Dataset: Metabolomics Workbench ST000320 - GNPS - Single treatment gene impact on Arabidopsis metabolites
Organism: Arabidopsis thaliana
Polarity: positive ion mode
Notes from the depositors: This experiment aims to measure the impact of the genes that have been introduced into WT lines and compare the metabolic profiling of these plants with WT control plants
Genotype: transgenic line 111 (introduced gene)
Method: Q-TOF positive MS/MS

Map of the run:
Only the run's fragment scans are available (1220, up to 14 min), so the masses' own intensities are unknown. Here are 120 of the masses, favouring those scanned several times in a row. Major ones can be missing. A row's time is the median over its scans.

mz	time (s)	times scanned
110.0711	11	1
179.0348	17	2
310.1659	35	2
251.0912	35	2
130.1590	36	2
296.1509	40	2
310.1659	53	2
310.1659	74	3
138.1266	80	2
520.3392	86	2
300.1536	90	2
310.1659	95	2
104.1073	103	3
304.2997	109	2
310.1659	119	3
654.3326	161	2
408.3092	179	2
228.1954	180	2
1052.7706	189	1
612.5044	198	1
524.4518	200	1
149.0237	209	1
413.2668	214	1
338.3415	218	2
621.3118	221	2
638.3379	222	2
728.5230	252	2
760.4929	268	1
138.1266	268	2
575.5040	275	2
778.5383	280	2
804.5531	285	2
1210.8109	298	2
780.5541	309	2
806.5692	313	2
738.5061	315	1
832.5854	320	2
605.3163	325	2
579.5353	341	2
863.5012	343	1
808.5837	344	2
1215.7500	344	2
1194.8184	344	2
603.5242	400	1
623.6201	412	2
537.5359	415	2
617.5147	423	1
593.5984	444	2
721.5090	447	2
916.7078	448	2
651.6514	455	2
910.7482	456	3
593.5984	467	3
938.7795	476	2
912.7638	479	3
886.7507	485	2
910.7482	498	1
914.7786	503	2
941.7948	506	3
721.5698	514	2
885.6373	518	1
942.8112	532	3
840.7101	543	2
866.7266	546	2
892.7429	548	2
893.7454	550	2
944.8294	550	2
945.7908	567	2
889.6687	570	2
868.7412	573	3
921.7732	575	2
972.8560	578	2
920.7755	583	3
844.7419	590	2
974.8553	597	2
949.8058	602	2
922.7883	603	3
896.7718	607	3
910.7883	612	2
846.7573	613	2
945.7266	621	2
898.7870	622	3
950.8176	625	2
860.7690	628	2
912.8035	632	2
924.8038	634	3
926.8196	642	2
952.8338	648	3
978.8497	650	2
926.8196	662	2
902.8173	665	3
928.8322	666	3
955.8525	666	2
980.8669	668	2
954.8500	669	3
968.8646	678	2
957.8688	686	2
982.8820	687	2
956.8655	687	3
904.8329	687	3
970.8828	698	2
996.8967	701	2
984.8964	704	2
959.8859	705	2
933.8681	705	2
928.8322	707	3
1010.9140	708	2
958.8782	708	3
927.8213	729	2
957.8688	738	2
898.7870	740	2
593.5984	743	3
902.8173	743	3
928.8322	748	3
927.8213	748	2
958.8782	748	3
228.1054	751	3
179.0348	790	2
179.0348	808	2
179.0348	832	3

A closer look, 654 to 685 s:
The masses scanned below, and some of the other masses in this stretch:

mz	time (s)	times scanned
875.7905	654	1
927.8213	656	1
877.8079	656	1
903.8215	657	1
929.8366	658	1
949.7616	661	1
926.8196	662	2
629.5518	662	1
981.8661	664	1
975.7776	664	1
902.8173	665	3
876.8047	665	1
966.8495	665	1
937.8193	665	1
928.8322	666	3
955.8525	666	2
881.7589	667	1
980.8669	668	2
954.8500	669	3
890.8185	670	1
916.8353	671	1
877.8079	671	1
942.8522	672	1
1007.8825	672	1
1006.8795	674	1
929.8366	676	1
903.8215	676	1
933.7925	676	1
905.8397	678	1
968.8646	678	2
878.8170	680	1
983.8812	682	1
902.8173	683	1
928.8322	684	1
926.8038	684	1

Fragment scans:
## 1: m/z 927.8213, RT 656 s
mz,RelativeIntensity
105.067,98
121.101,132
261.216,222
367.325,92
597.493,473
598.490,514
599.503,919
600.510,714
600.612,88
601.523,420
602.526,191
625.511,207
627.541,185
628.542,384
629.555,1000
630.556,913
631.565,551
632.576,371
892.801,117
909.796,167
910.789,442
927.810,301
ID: The ion is C59H108NO6+. Class: Glycerolipids. What was isolated is the M+1 isotope of that ion.

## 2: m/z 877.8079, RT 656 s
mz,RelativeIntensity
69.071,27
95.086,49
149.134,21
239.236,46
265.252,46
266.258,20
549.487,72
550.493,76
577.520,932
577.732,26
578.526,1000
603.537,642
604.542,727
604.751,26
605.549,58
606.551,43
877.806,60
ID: Best ion formula, uncertain: C55H106NO6+.

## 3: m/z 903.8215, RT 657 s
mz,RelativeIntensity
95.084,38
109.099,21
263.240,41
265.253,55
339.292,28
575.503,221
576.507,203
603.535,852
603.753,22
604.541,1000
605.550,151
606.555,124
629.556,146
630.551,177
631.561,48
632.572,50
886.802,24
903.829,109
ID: Best ion formula, uncertain: C57H108NO6+.

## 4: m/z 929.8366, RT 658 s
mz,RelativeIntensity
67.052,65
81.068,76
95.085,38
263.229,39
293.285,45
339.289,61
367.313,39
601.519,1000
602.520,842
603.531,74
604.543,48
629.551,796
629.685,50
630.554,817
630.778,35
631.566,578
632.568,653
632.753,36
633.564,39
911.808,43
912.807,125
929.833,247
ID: Mass differences fit NH3 to 912.807. Best ion formula, uncertain: C59H110NO6+.

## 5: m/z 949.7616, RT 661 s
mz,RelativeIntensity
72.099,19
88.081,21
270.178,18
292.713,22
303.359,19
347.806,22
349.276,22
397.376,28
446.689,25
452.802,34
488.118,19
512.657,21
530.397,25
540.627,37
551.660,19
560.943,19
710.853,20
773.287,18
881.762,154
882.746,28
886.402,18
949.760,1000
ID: The ion is C59H106KO6+. Another ion of the same compound would help confirm this.

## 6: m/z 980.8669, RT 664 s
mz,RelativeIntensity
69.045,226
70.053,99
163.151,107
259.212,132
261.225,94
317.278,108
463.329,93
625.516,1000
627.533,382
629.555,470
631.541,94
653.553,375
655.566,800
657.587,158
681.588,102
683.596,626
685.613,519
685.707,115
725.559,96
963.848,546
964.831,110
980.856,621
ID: Peaks explained: 655.566 C43H75O4+, 625.516 C41H69O4+. Lipid: TG 60:6 (C63H110O6, [M+NH4]+).

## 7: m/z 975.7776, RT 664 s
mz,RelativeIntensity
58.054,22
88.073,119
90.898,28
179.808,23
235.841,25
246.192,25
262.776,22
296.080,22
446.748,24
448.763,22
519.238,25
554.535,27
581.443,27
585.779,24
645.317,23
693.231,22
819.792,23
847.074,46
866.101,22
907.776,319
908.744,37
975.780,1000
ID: Best ion formula, uncertain: C61H108KO6+.

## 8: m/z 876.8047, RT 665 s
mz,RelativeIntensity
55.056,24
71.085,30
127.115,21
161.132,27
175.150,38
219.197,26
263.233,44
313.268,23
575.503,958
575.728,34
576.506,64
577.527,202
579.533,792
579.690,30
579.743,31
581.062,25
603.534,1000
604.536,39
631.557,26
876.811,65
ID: Assigned ions: 603.534 C39H71O4+, 579.533 C37H71O4+, 575.503 C37H67O4+. Level 3: TG 52:2 | C55H102O6 | [M+NH4]+.

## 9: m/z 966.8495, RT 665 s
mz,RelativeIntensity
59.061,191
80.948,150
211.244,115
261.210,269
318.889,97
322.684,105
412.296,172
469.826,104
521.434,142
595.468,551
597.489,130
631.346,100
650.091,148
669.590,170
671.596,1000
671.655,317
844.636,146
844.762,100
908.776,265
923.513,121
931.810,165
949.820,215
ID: Assigned ions: 949.820 C62H109O6+, 908.776 C58H102NO6+, 671.655 C42H87O5+, 671.596 C44H79O4+. The ion is C62H112NO6+.

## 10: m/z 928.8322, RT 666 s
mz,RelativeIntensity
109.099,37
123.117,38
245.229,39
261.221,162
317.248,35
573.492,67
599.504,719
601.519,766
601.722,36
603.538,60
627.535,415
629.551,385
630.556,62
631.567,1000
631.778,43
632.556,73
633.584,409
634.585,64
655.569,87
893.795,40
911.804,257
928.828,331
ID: Mass differences fit NH3 to 911.804. Best ion formula, uncertain: C59H108NO6+.

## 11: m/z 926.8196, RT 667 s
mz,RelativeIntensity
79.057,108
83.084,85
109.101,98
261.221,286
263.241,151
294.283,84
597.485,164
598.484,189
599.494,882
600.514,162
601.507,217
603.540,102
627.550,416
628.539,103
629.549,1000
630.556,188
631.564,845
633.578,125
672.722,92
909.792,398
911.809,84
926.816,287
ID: Fragments: 909.792 C59H105O6+, 631.564 C41H75O4+, 629.549 C41H73O4+. The ion is C59H108NO6+. Class: Glycerolipids.

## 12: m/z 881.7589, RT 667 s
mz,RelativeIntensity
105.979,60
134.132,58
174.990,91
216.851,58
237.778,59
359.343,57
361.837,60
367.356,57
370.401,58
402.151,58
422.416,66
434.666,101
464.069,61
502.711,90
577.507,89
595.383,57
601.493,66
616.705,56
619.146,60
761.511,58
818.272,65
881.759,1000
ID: Elutes with scan 8, and the two masses fit one molecule, C55H102O6, as [M+NH4]+ there and [M+Na]+ here. The ion is then C55H102NaO6+.

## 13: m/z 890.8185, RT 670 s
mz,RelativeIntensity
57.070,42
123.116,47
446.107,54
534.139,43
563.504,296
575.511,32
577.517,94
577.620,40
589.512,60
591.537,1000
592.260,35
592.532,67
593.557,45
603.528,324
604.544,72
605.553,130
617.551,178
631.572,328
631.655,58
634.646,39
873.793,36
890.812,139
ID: Peaks explained: 617.551 C40H73O4+, 605.553 C39H73O4+, 591.537 C38H71O4+, 563.504 C36H67O4+. The ion is C56H108NO6+. Class: Glycerolipids.

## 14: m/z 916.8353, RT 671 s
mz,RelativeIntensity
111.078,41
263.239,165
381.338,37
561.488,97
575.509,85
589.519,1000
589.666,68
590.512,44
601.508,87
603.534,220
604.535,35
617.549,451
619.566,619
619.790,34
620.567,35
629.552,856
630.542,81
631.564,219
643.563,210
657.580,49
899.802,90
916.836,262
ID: Assigned product ions: 629.552 C41H73O4+, 589.519 C38H69O4+. Lipid: TG 55:3 (C58H106O6, [M+NH4]+). Only the total of carbons and double bonds is known.

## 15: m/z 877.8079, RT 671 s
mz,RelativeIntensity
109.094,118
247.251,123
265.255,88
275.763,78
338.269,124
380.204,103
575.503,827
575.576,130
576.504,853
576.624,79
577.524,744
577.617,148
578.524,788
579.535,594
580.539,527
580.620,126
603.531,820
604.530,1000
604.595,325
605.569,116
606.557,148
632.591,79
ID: Best ion formula, uncertain: C55H106NO6+. What was isolated is the M+1 isotope of that ion.

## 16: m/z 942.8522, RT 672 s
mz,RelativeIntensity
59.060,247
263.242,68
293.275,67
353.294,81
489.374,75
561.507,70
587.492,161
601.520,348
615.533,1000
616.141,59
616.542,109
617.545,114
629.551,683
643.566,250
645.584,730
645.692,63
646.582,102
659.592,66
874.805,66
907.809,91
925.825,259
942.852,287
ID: Fragments: 925.825 C60H109O6+, 645.584 C42H77O4+, 643.566 C42H75O4+, 629.551 C41H73O4+, 615.533 C40H71O4+, 601.520 C39H69O4+. Level 3: TG 57:4 | C60H108O6 | [M+NH4]+. Only the total of carbons and double bonds is known.

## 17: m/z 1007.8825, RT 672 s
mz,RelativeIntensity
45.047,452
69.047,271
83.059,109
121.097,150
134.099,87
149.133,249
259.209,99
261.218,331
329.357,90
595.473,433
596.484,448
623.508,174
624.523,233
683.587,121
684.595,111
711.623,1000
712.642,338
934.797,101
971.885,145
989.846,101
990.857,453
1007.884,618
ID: Mass differences fit NH3 to 990.857. The ion is C65H116NO6+. What was isolated is the M+1 isotope of that ion.

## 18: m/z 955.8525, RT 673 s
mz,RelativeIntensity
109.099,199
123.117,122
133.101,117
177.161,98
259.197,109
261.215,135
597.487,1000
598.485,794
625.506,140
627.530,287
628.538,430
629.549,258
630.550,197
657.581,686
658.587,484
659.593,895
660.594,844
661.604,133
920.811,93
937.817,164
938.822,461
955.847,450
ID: Mass differences fit NH3 to 938.822. The ion is C61H112NO6+. What was isolated is the M+1 isotope of that ion.

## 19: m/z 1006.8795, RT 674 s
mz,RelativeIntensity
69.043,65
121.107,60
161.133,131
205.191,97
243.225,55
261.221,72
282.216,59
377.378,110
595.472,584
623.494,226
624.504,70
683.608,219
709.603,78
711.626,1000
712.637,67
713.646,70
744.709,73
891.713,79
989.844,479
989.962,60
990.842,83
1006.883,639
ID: Fragment formulas: 744.709 C45H94NO6+, 711.626 C47H83O4+, 595.472 C39H63O4+, 377.378 C26H49O+, 261.221 C18H29O+, 161.133 C12H17+. The ion is C65H116NO6+. Class: Glycerolipids.

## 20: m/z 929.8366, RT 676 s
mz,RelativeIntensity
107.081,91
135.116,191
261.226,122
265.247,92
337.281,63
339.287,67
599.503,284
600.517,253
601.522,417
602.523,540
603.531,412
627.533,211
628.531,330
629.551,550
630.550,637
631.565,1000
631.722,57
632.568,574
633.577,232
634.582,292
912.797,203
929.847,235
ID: The ion is C59H110NO6+. Class: Glycerolipids. What was isolated is the M+1 isotope of that ion.

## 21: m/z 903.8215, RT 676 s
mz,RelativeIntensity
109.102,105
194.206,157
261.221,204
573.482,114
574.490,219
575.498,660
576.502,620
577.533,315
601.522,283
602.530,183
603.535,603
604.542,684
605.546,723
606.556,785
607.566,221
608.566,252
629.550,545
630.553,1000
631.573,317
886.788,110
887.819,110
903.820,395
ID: The ion is C57H108NO6+. What was isolated is the M+1 isotope of that ion.

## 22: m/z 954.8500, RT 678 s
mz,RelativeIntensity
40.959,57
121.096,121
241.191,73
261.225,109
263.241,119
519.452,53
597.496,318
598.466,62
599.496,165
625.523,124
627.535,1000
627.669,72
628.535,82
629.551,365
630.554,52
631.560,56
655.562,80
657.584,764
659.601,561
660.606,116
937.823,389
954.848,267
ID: The ion is C61H112NO6+.

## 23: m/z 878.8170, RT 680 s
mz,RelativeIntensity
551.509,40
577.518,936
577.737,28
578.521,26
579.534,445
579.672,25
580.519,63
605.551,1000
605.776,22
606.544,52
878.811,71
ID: Fragments: 606.544 C38H72NO4+, 605.551 C39H73O4+, 579.534 C37H71O4+, 577.518 C37H69O4+. Lipid: TG 52:1 (C55H104O6, [M+NH4]+).

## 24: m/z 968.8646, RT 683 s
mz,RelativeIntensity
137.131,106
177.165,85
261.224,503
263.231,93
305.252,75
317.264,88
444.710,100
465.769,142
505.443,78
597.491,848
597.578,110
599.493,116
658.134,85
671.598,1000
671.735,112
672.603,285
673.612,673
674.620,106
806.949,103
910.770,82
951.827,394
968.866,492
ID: Peaks explained: 673.612 C44H81O4+, 671.598 C44H79O4+, 597.491 C39H65O4+, 505.443 C36H57O+. The ion is C62H114NO6+. Class: Glycerolipids.

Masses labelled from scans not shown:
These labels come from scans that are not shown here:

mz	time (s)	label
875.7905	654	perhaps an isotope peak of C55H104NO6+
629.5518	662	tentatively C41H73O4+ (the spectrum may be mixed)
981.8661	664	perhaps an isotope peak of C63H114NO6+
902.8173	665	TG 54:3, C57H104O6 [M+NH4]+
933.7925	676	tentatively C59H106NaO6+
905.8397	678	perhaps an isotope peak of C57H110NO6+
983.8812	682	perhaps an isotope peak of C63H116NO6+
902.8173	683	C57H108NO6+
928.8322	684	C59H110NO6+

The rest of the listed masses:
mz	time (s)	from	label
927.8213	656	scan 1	perhaps an isotope peak of C59H108NO6+
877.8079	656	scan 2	perhaps an isotope peak of C55H106NO6+
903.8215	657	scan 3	perhaps an isotope peak of C57H108NO6+
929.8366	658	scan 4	perhaps an isotope peak of C59H110NO6+
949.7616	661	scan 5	probably C59H106KO6+
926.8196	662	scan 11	C59H108NO6+
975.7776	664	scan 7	tentatively C61H108KO6+
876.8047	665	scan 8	TG 52:2, C55H102O6 [M+NH4]+
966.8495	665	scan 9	C62H112NO6+
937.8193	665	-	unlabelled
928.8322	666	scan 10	perhaps an isotope peak of C59H108NO6+
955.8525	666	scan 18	perhaps an isotope peak of C61H112NO6+
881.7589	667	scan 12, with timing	probably [M+Na]+ of the molecule that gives 876.8047 (TG 52:2)
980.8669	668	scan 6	TG 60:6, C63H110O6 [M+NH4]+
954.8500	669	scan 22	C61H112NO6+
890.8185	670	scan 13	C56H108NO6+
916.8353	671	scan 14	TG 55:3, C58H106O6 [M+NH4]+
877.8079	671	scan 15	perhaps an isotope peak of C55H106NO6+
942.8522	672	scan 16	TG 57:4, C60H108O6 [M+NH4]+
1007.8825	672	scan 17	perhaps an isotope peak of C65H116NO6+
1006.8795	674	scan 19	C65H116NO6+
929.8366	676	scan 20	perhaps an isotope peak of C59H110NO6+
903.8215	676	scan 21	perhaps an isotope peak of C57H108NO6+
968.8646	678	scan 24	C62H114NO6+
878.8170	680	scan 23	TG 52:1, C55H104O6 [M+NH4]+
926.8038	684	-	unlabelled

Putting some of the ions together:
- At 665 s, 2 masses probably come from one molecule, TG 52:2 (C55H102O6): 876.8047 [M+NH4]+ and 881.7589 [M+Na]+.